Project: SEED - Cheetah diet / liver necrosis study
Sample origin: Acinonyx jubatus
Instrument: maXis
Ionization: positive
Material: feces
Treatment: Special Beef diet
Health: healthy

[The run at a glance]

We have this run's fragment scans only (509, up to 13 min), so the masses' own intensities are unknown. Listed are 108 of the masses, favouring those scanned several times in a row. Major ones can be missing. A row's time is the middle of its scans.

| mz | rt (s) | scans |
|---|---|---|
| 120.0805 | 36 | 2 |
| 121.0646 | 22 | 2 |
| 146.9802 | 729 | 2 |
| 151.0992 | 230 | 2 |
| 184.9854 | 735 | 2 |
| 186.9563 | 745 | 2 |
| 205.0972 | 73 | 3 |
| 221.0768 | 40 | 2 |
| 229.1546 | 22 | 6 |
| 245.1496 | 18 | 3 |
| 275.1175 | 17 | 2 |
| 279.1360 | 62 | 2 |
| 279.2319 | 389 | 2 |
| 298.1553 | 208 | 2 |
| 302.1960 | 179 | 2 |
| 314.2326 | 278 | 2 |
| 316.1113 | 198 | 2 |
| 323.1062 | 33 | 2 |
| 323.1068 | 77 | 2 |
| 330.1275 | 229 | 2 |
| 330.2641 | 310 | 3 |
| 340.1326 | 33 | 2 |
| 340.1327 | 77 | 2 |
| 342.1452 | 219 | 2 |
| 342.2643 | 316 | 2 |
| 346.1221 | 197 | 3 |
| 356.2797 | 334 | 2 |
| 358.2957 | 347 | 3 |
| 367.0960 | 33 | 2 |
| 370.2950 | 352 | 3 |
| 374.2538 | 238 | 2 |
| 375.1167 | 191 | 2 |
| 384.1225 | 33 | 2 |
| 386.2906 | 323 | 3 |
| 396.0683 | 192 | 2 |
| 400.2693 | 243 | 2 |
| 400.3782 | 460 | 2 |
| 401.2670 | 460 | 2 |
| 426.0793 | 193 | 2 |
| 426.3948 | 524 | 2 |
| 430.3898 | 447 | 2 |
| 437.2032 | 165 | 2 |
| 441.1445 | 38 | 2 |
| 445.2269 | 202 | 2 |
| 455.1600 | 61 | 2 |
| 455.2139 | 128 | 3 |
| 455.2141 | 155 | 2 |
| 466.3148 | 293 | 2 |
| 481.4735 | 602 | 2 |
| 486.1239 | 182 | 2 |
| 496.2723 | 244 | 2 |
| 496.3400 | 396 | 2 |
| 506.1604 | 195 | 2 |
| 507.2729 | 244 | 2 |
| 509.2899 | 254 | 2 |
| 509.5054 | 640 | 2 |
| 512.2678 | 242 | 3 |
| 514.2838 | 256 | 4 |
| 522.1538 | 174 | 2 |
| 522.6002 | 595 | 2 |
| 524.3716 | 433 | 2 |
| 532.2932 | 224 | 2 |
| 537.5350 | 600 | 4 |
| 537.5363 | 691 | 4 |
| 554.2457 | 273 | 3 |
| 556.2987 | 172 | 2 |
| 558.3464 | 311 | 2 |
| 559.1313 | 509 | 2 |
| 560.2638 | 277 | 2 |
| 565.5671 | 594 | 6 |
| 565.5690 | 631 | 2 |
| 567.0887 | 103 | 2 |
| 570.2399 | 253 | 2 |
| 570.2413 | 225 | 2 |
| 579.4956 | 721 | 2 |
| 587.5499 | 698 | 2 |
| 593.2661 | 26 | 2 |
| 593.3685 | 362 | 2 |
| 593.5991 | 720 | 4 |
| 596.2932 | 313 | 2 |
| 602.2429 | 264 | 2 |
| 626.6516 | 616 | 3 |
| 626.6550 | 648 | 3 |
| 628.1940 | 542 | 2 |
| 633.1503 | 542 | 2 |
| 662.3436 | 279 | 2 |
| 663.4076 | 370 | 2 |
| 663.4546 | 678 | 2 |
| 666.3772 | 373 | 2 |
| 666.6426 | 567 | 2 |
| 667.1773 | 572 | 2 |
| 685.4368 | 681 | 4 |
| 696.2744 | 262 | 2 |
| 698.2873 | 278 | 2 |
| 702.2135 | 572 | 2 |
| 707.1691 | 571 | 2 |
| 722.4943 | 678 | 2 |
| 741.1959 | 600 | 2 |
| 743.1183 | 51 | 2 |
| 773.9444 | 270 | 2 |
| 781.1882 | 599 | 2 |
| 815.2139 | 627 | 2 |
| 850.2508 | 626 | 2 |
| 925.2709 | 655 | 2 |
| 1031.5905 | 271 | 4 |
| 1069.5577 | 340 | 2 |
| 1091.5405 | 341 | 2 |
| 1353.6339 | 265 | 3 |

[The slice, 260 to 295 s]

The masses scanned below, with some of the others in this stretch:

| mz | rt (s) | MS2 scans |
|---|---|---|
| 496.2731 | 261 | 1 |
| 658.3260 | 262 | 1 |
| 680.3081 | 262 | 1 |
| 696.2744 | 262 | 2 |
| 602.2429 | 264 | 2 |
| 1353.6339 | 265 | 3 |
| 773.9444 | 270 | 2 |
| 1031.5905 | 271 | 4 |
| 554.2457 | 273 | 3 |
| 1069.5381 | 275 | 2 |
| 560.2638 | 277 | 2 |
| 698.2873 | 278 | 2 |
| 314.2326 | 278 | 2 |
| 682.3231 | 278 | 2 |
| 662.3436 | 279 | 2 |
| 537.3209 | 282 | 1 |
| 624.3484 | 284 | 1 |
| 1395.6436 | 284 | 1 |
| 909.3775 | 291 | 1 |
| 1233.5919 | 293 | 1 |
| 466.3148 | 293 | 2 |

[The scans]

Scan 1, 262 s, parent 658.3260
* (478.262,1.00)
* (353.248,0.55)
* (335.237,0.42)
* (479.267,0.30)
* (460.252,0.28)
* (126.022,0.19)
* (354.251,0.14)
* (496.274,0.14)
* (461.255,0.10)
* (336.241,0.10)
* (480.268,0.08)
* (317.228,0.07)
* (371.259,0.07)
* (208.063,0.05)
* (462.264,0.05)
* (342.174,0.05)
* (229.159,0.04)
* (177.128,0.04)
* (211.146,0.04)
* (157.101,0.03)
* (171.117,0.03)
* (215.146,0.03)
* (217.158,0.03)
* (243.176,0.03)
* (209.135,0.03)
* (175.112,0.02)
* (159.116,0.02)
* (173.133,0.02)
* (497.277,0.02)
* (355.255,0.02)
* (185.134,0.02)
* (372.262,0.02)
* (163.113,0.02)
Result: C32H52NO11S+; most likely C32H51NO11S as [M+H]+. No structure assigned.
Annotated peaks:
  478.262 C26H40NO5S+
  462.264 C29H36NO4+
  353.248 C24H33O2+
  342.174 C17H28NO4S+
  335.237 C24H31O+
  208.063 C7H14NO4S+
  126.022 C2H8NO3S+
Possible structures for C32H51NO11S [M+H]+ (probability):
  CC(CCC(=O)NCCS(=O)(=O)O)C1CCC2C3C(OC4OC(CO)C(O)C(O)C4O)CC4=CC(=O)CCC4(C)C3CCC12C (in silico): 15%
  none of these: 85%

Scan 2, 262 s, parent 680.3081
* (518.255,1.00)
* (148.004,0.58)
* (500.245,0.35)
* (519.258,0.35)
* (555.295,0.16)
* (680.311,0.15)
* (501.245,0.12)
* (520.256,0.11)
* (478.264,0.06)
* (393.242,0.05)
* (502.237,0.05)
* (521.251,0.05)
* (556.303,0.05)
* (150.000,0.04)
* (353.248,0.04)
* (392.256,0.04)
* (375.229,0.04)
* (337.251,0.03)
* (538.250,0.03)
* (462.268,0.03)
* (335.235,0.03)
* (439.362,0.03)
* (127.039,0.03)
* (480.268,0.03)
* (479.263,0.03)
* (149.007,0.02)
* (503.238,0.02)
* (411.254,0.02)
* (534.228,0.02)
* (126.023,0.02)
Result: Elutes with scan 1, and the two masses fit one molecule, C32H51NO11S, as [M+H]+ there and [M+Na]+ here. That would make the ion C32H51NNaO11S+.
Annotated peaks:
  680.311 C32H51NNaO11S+ (precursor)
  555.295 C27H48NaO8S+
  518.255 C26H41NNaO6S+
  501.245 C26H38NaO8+
  500.245 C26H39NNaO5S+
  478.264 C22H40NO10+
  393.242 C21H38NaO3S+

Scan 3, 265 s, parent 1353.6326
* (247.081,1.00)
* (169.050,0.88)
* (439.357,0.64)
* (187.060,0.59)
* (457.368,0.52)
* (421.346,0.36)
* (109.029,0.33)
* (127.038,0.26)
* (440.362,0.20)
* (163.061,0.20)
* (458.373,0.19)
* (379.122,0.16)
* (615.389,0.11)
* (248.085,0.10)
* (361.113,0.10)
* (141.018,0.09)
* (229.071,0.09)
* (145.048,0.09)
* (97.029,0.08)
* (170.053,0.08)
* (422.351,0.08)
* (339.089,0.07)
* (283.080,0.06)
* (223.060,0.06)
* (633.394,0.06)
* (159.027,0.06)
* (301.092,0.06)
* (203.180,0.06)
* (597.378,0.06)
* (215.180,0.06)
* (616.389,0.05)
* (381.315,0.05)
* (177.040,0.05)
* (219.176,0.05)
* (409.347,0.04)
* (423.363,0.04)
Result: Ion formula probably C63H101O31+. Class: Organooxygen compounds.
Annotated peaks:
  457.368 C30H49O3+
  439.357 C30H47O2+
  423.363 C30H47O+
  421.346 C30H45O+
  409.347 C29H45O+
  381.315 C27H41O+
  379.122 C15H23O11+
  361.113 C15H21O10+
  301.092 C13H17O8+
  283.080 C13H15O7+
  247.081 C10H15O7+
  229.071 C10H13O6+
  223.060 C11H11O5+
  215.180 C16H23+
  203.180 C15H23+
  187.060 C8H11O5+
  177.040 C6H9O6+
  169.050 C8H9O4+
  163.061 C6H11O5+
  141.018 C6H5O4+
  127.038 C6H7O3+
  109.029 C6H5O2+
  97.029 C5H5O2+

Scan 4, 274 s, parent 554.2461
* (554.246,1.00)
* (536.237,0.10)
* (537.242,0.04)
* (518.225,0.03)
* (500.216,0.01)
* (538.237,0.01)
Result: Precursor loses H2O to 536.237, 2 H2O to 518.225. Formula: undetermined. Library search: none.

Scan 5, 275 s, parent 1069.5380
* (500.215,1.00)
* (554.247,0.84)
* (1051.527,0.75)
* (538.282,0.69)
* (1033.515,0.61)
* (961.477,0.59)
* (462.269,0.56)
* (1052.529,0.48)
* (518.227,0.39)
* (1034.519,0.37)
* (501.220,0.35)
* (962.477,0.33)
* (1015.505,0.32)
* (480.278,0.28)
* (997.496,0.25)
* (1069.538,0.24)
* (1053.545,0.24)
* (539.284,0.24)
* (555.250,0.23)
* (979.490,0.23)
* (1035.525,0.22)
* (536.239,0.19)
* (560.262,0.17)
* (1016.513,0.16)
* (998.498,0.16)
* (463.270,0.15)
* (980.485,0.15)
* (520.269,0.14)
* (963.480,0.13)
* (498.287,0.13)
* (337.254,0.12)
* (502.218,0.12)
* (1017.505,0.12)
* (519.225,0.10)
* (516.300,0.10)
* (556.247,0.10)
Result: Precursor loses H2O to 1051.527, 2 H2O to 1033.515, 3 H2O to 1015.505. Formula: undetermined. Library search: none.

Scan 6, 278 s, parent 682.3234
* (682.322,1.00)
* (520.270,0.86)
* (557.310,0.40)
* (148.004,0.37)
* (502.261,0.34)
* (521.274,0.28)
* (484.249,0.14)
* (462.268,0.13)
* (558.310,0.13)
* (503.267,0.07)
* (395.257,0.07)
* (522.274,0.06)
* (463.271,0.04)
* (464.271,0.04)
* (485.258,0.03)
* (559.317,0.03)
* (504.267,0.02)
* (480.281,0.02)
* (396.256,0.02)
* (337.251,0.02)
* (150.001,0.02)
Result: C32H53NNaO11S+; most likely C32H53NO11S as [M+Na]+. No structure assigned. Class: Steroids and steroid derivatives.
Annotated peaks:
  682.322 C32H53NNaO11S+ (precursor)
  558.310 C28H48NO8S+
  520.270 C26H43NNaO6S+
  395.257 C24H36NaO3+
Possible structures for C32H53NO11S [M+Na]+ (probability):
  CC(CCC(=O)NCCS(=O)(=O)O)C1CCC2C3C(=O)CC4CC(OC5OC(CO)C(O)C(O)C5O)CCC4(C)C3CCC12C (in silico): 14%
  CC(CCC(=O)NCCS(=O)(=O)O)C1CCC2C3C(OC4OC(CO)C(O)C(O)C4O)CC4CC(=O)CCC4(C)C3CCC12C (in silico): 4%
  none of these: 82%

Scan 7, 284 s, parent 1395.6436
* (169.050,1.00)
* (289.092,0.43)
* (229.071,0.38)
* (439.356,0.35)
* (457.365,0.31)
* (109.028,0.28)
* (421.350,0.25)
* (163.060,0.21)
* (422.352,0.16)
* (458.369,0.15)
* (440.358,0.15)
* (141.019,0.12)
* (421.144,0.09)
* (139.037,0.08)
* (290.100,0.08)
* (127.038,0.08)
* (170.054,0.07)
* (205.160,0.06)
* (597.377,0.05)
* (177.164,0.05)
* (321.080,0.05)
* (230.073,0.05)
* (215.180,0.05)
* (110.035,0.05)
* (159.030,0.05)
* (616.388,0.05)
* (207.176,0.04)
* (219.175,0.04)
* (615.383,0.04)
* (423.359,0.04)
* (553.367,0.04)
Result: Small ions: 141.019 C6H5O4+, 109.028 C6H5O2+. Formula: undetermined. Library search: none.

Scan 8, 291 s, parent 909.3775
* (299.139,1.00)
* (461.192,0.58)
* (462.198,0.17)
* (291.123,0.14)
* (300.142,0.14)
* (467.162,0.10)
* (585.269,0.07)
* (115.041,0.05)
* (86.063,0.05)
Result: Tentatively C=CC1=C(C)C(=Cc2[nH]c(Cc3[nH]c(C=C4NC(=O)C(C)=C4C=C)c(C)c3CCC(=O)OC3OC(CO)C(O)C(O)C3O)c(CCC(=O)OC3OC(CO)C(O)C(O)C3O)c2C)NC1=O or a related isomer (C45H56N4O16, [M+H]+).
Annotated peaks:
  461.192 C23H29N2O8+
  299.139 C17H19N2O3+
  291.123 C16H19O5+

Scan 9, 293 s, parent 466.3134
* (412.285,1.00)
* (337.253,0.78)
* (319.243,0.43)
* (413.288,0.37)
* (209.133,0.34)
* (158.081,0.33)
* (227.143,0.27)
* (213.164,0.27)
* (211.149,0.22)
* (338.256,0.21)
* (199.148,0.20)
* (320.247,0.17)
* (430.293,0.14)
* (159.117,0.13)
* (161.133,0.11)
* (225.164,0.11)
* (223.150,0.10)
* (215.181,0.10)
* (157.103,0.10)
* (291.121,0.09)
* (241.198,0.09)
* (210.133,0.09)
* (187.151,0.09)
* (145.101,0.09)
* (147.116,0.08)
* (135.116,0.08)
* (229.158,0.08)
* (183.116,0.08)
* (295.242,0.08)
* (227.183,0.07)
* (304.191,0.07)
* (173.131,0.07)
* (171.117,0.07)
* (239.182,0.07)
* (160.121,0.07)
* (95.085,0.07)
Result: Likely glycocholic acid, CC(CCC(=O)NCC(=O)O)C1CCC2C3C(O)CC4CC(O)CCC4(C)C3CC(O)C12C (C26H43NO6, [M+H]+).
Annotated peaks:
  412.285 C26H38NO3+ (3 H2O lost)
  337.253 C24H33O+
  319.243 C24H31+
  304.191 C18H26NO3+
  229.158 C16H21O+
  227.143 C16H19O+
  225.164 C17H21+
  213.164 C16H21+
  209.133 C16H17+
  199.148 C15H19+
  171.117 C13H15+
  161.133 C12H17+
  159.117 C12H15+
  158.081 C7H12NO3+
  147.116 C11H15+
  145.101 C11H13+
  135.116 C10H15+
  95.085 C7H11+
Possible structures for C26H43NO6 [M+H]+ (probability):
  glycocholic acid, CC(CCC(=O)NCC(=O)O)C1CCC2C3C(O)CC4CC(O)CCC4(C)C3CC(O)C12C: 89%
  none of these: 11%

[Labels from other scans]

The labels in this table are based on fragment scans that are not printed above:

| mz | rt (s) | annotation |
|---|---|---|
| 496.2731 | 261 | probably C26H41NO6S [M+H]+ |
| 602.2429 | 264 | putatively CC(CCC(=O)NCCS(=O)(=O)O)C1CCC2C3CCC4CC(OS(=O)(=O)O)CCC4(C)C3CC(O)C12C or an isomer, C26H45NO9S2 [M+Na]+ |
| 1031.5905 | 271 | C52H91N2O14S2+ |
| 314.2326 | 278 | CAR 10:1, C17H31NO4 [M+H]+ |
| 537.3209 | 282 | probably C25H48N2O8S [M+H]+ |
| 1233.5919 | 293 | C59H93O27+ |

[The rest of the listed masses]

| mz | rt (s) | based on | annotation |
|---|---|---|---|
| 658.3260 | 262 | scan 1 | probably C32H51NO11S [M+H]+ |
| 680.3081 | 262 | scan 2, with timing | probably [M+Na]+ of the molecule that gives 658.3260 (C32H51NO11S) |
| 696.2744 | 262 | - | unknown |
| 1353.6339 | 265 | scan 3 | tentatively C63H101O31+ |
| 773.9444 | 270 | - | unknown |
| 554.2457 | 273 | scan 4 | unknown |
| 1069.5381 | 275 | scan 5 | unknown |
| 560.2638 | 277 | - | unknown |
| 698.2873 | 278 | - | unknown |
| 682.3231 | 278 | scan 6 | probably C32H53NO11S [M+Na]+ |
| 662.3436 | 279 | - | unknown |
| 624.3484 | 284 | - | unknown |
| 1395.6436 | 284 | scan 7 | unknown |
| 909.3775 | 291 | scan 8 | tentatively C=CC1=C(C)C(=Cc2[nH]c(Cc3[nH]c(C=C4NC(=O)C(C)=C4C=C)c(C)c3CCC(=O)OC3OC(CO)C(O)C(O)C3O)c(CCC(=O)OC3OC(CO)C(O)C(O)C3O)c2C)NC1=O or an isomer, C45H56N4O16 [M+H]+ |
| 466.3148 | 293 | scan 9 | likely glycocholic acid, C26H43NO6 [M+H]+ |

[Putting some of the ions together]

- At 262 s, 2 masses probably come from one molecule, C32H51NO11S: 658.3260 [M+H]+ and 680.3081 [M+Na]+.